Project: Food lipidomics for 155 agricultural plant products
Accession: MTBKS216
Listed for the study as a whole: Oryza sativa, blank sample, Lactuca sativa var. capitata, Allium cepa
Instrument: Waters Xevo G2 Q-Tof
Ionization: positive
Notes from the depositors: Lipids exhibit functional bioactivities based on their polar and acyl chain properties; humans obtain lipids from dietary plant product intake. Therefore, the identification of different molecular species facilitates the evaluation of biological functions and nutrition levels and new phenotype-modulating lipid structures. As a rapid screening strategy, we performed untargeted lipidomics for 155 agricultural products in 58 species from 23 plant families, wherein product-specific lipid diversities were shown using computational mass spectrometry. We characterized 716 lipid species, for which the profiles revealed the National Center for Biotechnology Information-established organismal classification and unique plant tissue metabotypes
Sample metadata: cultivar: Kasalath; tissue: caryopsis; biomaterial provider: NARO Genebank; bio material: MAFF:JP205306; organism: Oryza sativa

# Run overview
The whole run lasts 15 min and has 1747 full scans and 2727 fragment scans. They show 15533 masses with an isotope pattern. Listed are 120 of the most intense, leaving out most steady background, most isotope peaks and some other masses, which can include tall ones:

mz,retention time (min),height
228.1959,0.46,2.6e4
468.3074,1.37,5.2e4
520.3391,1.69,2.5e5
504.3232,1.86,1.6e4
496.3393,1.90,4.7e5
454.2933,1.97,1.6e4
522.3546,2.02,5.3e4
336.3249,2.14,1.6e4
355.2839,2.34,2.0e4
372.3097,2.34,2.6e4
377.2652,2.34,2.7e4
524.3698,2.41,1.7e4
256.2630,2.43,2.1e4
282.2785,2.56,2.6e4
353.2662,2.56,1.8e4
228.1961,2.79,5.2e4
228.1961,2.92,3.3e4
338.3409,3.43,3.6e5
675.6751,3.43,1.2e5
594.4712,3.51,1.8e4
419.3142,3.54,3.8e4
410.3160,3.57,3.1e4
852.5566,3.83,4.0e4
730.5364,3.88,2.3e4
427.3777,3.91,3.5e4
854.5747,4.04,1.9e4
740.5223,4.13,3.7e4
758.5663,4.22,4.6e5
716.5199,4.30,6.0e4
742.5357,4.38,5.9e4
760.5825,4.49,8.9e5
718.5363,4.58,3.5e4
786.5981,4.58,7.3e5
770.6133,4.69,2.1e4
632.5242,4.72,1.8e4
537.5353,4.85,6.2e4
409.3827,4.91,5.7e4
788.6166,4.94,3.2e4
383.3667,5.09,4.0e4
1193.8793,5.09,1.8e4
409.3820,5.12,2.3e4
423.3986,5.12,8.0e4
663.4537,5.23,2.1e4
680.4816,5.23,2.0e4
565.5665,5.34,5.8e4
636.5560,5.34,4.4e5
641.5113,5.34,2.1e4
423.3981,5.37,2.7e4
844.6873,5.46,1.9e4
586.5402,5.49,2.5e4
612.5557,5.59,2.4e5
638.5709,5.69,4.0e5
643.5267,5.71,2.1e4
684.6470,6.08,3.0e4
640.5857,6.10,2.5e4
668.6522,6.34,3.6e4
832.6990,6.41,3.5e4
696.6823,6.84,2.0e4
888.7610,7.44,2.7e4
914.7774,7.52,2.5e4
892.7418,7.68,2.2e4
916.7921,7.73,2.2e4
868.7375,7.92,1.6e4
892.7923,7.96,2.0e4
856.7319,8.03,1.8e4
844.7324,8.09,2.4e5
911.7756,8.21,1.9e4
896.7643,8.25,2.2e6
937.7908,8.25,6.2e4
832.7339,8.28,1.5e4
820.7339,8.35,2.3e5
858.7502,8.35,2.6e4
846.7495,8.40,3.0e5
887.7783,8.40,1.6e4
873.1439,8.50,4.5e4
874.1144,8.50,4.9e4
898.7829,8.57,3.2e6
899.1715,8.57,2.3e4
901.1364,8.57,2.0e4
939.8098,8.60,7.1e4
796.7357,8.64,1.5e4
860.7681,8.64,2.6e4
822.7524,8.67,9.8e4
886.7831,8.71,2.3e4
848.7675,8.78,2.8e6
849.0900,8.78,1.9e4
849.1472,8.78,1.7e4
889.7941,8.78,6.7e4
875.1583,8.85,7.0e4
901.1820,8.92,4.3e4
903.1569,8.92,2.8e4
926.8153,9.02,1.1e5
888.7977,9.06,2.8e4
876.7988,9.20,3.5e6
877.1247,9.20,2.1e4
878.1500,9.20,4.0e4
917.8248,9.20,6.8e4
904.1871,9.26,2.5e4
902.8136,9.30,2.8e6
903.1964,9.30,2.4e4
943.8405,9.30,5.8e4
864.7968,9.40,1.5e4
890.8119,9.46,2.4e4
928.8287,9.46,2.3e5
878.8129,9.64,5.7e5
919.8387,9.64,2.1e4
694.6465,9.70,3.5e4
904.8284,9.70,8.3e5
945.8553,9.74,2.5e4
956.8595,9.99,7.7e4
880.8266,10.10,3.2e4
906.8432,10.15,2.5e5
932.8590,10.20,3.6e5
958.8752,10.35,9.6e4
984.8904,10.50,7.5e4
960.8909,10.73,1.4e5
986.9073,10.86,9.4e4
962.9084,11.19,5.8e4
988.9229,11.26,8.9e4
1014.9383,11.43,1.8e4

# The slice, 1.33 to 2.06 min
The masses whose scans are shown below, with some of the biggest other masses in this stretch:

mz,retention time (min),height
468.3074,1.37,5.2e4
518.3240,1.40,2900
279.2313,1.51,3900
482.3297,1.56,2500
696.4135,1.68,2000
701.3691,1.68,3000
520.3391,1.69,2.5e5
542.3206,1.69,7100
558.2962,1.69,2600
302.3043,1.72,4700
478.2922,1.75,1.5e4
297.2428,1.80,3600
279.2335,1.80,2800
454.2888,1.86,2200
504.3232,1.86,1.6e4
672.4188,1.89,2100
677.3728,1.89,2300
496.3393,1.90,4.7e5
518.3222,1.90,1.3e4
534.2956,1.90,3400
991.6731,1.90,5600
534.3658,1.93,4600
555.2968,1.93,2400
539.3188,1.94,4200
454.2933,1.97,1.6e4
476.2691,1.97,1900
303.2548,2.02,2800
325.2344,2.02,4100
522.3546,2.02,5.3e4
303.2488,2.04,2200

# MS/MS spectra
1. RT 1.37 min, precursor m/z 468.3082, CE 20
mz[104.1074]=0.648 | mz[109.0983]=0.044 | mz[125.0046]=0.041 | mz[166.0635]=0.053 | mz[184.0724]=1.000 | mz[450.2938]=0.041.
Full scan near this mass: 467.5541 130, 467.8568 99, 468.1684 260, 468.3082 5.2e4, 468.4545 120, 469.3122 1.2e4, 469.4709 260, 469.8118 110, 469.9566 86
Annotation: Lipid: LPC 14:0 (C22H46NO7P, [M+H]+).
Peak formulas, by exact mass:
- 184.0724: C5H15NO4P+
- 166.0635: C5H13NO3P+
- 104.1074: C5H14NO+

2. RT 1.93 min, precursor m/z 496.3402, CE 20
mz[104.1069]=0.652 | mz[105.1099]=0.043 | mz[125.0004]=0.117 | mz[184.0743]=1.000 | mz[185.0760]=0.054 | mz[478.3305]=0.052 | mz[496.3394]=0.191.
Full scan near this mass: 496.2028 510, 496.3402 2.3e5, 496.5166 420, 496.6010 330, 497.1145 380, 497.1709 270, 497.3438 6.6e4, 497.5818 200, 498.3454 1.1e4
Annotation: LPC 16:0, C24H50NO7P, [M+H]+; lysophosphatidylcholine by its class-specific fragments. Branching and the place of the chain on the backbone are not determined.
Peak formulas, by exact mass:
- 496.3394: C24H51NO7P+ precursor
- 478.3305: C24H49NO6P+
- 125.0004: C2H6O4P+
- 104.1069: C5H14NO+

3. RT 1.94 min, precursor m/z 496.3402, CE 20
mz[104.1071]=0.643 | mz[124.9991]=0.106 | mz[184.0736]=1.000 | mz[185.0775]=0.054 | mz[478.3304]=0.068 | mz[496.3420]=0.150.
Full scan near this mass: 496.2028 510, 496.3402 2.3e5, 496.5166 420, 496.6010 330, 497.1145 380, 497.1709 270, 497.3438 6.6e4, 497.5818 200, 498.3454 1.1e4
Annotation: Level 3: LPC 16:0 | C24H50NO7P | [M+H]+.
Peak formulas, by exact mass:
- 496.3420: C24H51NO7P+ precursor
- 478.3304: C24H49NO6P+
- 184.0736: C5H15NO4P+
- 124.9991: C2H6O4P+
- 104.1071: C5H14NO+

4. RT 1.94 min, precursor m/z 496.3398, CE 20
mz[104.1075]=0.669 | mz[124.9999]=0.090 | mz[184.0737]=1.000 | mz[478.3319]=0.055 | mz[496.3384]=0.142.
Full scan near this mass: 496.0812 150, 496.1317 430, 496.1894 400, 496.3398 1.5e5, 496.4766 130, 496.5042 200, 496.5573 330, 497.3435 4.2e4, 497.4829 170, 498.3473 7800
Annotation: LPC 16:0, C24H50NO7P, [M+H]+; lysophosphatidylcholine by its class-specific fragments. Branching and the place of the chain on the backbone are not determined.
Peak formulas, by exact mass:
- 496.3384: C24H51NO7P+ precursor
- 478.3319: C24H49NO6P+
- 184.0737: C5H15NO4P+
- 124.9999: C2H6O4P+
- 104.1075: C5H14NO+

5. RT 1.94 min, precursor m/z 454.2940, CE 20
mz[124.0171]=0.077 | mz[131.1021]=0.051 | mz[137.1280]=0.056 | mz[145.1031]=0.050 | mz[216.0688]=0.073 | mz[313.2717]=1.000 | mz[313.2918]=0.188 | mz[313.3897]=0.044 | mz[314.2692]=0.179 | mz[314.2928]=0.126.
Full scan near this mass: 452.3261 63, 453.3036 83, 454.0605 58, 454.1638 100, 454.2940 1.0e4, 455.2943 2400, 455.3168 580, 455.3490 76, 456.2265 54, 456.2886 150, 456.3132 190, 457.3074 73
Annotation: Fragments are those of a lysophosphatidylethanolamine. Mass fits LPE 16:0, C21H44NO7P, as [M+H]+. The spectrum gives chain length, not branching or attachment site.
Peak formulas, by exact mass:
- 314.2692: C18H36NO3+
- 313.2717: C19H37O3+

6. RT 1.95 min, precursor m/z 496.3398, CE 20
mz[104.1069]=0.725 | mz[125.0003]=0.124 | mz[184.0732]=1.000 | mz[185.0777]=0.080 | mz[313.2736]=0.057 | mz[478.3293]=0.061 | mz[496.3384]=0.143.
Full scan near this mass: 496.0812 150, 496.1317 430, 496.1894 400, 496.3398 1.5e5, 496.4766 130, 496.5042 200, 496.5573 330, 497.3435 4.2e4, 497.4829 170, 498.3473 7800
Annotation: [M+H]+ of LPC 16:0, C24H50NO7P (rule-based lipid annotation). Branching and the place of the chain on the backbone are not determined.
Peak formulas, by exact mass:
- 496.3384: C24H51NO7P+ precursor
- 478.3293: C24H49NO6P+
- 313.2736: C19H37O3+
- 184.0732: C5H15NO4P+
- 125.0003: C2H6O4P+
- 104.1069: C5H14NO+

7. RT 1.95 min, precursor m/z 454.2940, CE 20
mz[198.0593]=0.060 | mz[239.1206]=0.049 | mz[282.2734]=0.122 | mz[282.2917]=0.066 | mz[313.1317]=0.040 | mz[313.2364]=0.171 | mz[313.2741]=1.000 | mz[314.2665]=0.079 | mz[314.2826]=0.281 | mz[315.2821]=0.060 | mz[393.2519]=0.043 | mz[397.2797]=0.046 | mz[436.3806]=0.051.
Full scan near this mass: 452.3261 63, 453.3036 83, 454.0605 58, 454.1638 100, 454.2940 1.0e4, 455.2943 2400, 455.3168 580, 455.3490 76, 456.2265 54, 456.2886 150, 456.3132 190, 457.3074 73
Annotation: Level 3: LPE 16:0 | C21H44NO7P | [M+H]+.
Peak formulas, by exact mass:
- 313.2741: C19H37O3+
- 313.2364: C18H33O4+

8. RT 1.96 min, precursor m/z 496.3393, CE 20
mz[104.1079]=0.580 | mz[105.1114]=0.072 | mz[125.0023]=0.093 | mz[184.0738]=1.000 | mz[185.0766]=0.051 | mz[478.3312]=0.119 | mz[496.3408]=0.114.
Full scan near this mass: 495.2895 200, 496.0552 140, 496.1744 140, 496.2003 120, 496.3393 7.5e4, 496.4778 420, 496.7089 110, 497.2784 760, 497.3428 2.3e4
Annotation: lysophosphatidylcholine; LPC 16:0; C24H50NO7P; [M+H]+.
Peak formulas, by exact mass:
- 496.3408: C24H51NO7P+ precursor
- 478.3312: C24H49NO6P+
- 184.0738: C5H15NO4P+
- 104.1079: C5H14NO+

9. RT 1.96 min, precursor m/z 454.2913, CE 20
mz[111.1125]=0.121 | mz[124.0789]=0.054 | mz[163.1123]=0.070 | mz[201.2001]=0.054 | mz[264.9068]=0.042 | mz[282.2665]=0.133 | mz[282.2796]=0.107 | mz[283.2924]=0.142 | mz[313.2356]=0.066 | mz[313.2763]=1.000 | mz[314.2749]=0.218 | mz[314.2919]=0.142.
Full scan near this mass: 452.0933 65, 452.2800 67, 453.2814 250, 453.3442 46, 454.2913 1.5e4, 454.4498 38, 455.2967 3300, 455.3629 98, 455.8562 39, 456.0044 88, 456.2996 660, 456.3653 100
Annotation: Lipid: LPE 16:0 (C21H44NO7P, [M+H]+). Branching and the place of the chain on the backbone are not determined.
Peak formulas, by exact mass:
- 313.2356: C18H33O4+
- 282.2796: C18H36NO+
- 163.1123: C11H15O+

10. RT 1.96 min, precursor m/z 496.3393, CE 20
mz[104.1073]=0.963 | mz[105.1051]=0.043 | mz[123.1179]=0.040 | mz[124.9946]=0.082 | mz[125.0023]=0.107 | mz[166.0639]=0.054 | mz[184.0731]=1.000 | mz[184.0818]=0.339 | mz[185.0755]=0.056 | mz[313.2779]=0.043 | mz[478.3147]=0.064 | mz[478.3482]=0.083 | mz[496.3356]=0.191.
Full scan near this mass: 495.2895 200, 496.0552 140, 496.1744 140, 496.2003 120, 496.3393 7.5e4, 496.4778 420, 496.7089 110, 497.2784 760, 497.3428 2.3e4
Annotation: lysophosphatidylcholine; LPC 16:0; C24H50NO7P; [M+H]+. The spectrum gives chain length, not branching or attachment site.
Peak formulas, by exact mass:
- 496.3356: C24H51NO7P+ precursor
- 184.0731: C5H15NO4P+
- 123.1179: C9H15+
- 104.1073: C5H14NO+

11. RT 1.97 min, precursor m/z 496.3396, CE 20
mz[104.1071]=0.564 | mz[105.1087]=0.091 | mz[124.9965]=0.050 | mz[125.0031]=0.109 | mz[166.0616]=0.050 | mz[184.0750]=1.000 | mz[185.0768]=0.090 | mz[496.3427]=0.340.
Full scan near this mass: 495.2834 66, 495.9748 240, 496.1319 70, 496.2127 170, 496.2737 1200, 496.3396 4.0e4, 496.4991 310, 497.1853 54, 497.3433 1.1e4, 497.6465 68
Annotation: [M+H]+ of LPC 16:0, C24H50NO7P (rule-based lipid annotation). The spectrum gives chain length, not branching or attachment site.
Peak formulas, by exact mass:
- 496.3427: C24H51NO7P+ precursor
- 184.0750: C12H10NO+
- 166.0616: C5H13NO3P+
- 104.1071: C5H14NO+

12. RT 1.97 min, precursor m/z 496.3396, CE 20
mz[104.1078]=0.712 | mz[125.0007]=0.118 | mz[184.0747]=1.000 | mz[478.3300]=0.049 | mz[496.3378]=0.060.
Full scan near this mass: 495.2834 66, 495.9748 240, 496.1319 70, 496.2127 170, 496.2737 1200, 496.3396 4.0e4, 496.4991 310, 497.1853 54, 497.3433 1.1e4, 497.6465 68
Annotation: Level 3: LPC 16:0 | C24H50NO7P | [M+H]+.
Peak formulas, by exact mass:
- 496.3378: C24H51NO7P+ precursor
- 478.3300: C24H49NO6P+
- 125.0007: C2H6O4P+
- 104.1078: C5H14NO+

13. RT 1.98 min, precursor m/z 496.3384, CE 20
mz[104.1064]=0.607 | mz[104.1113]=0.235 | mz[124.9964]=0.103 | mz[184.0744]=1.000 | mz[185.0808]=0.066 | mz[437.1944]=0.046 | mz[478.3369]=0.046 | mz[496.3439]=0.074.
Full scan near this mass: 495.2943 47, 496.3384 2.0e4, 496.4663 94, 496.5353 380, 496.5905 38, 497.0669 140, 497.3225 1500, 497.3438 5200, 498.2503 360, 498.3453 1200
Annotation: Level 3: LPC 16:0 | C24H50NO7P | [M+H]+. The spectrum gives chain length, not branching or attachment site.
Peak formulas, by exact mass:
- 496.3439: C24H51NO7P+ precursor
- 185.0808: C9H13O4+
- 104.1064: C5H14NO+

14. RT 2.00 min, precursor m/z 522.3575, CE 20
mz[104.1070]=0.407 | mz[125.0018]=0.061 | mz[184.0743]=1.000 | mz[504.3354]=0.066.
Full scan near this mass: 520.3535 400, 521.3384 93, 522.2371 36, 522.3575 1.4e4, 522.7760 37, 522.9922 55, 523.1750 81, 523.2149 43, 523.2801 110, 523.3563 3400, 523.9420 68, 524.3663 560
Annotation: The ion is C26H53NO7P+. Estimated probability 1.00. Likely class: Glycerophospholipids.
Peak formulas, by exact mass:
- 184.0743: C5H15NO4P+
- 104.1070: C5H14NO+

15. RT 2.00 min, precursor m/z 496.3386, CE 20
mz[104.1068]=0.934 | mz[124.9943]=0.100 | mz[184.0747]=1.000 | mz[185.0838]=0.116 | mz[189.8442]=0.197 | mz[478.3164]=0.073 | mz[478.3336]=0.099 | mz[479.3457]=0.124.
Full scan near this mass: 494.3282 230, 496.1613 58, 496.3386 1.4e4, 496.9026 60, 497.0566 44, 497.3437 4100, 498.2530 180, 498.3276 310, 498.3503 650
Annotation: Lipid: LPC 16:0 (C24H50NO7P, [M+H]+).
Peak formulas, by exact mass:
- 185.0838: C12H11NO+•
- 104.1068: C5H14NO+

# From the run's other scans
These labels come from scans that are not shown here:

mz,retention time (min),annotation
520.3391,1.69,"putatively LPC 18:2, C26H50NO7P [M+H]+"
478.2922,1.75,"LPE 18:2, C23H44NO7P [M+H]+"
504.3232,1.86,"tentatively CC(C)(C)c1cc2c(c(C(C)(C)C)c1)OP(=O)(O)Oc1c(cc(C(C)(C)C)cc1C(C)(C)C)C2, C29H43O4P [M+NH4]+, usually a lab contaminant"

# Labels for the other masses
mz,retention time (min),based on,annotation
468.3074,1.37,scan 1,"LPC 14:0, C22H46NO7P [M+H]+"
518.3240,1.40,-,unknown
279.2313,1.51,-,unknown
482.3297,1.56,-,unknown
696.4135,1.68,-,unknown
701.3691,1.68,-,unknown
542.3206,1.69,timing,probably [M+Na]+ of the molecule that gives 520.3391 (putatively LPC 18:2)
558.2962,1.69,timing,probably [M+K]+ of the molecule that gives 520.3391 (putatively LPC 18:2)
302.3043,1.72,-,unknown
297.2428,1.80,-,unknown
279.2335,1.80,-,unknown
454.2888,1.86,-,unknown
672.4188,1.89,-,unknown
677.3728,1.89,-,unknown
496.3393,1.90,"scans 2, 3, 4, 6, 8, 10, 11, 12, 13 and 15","LPC 16:0, C24H50NO7P [M+H]+"
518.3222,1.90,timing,probably [M+Na]+ of the molecule that gives 496.3393 (LPC 16:0)
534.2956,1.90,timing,probably [M+K]+ of the molecule that gives 496.3393 (LPC 16:0)
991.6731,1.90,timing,probably [2M+H]+ of the molecule that gives 496.3393 (LPC 16:0)
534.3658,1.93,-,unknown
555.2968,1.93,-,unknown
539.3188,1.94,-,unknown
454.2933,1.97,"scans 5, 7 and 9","LPE 16:0, C21H44NO7P [M+H]+"
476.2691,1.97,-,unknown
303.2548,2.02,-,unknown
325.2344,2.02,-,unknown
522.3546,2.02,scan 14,C26H53NO7P+
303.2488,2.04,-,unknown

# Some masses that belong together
- At 1.69 min, 3 masses probably come from one molecule, putatively LPC 18:2 (C26H50NO7P): 520.3391 [M+H]+, 542.3206 [M+Na]+ and 558.2962 [M+K]+.
- At 1.90 min, 4 masses probably come from one molecule, LPC 16:0 (C24H50NO7P): 496.3393 [M+H]+, 518.3222 [M+Na]+, 534.2956 [M+K]+ and 991.6731 [2M+H]+.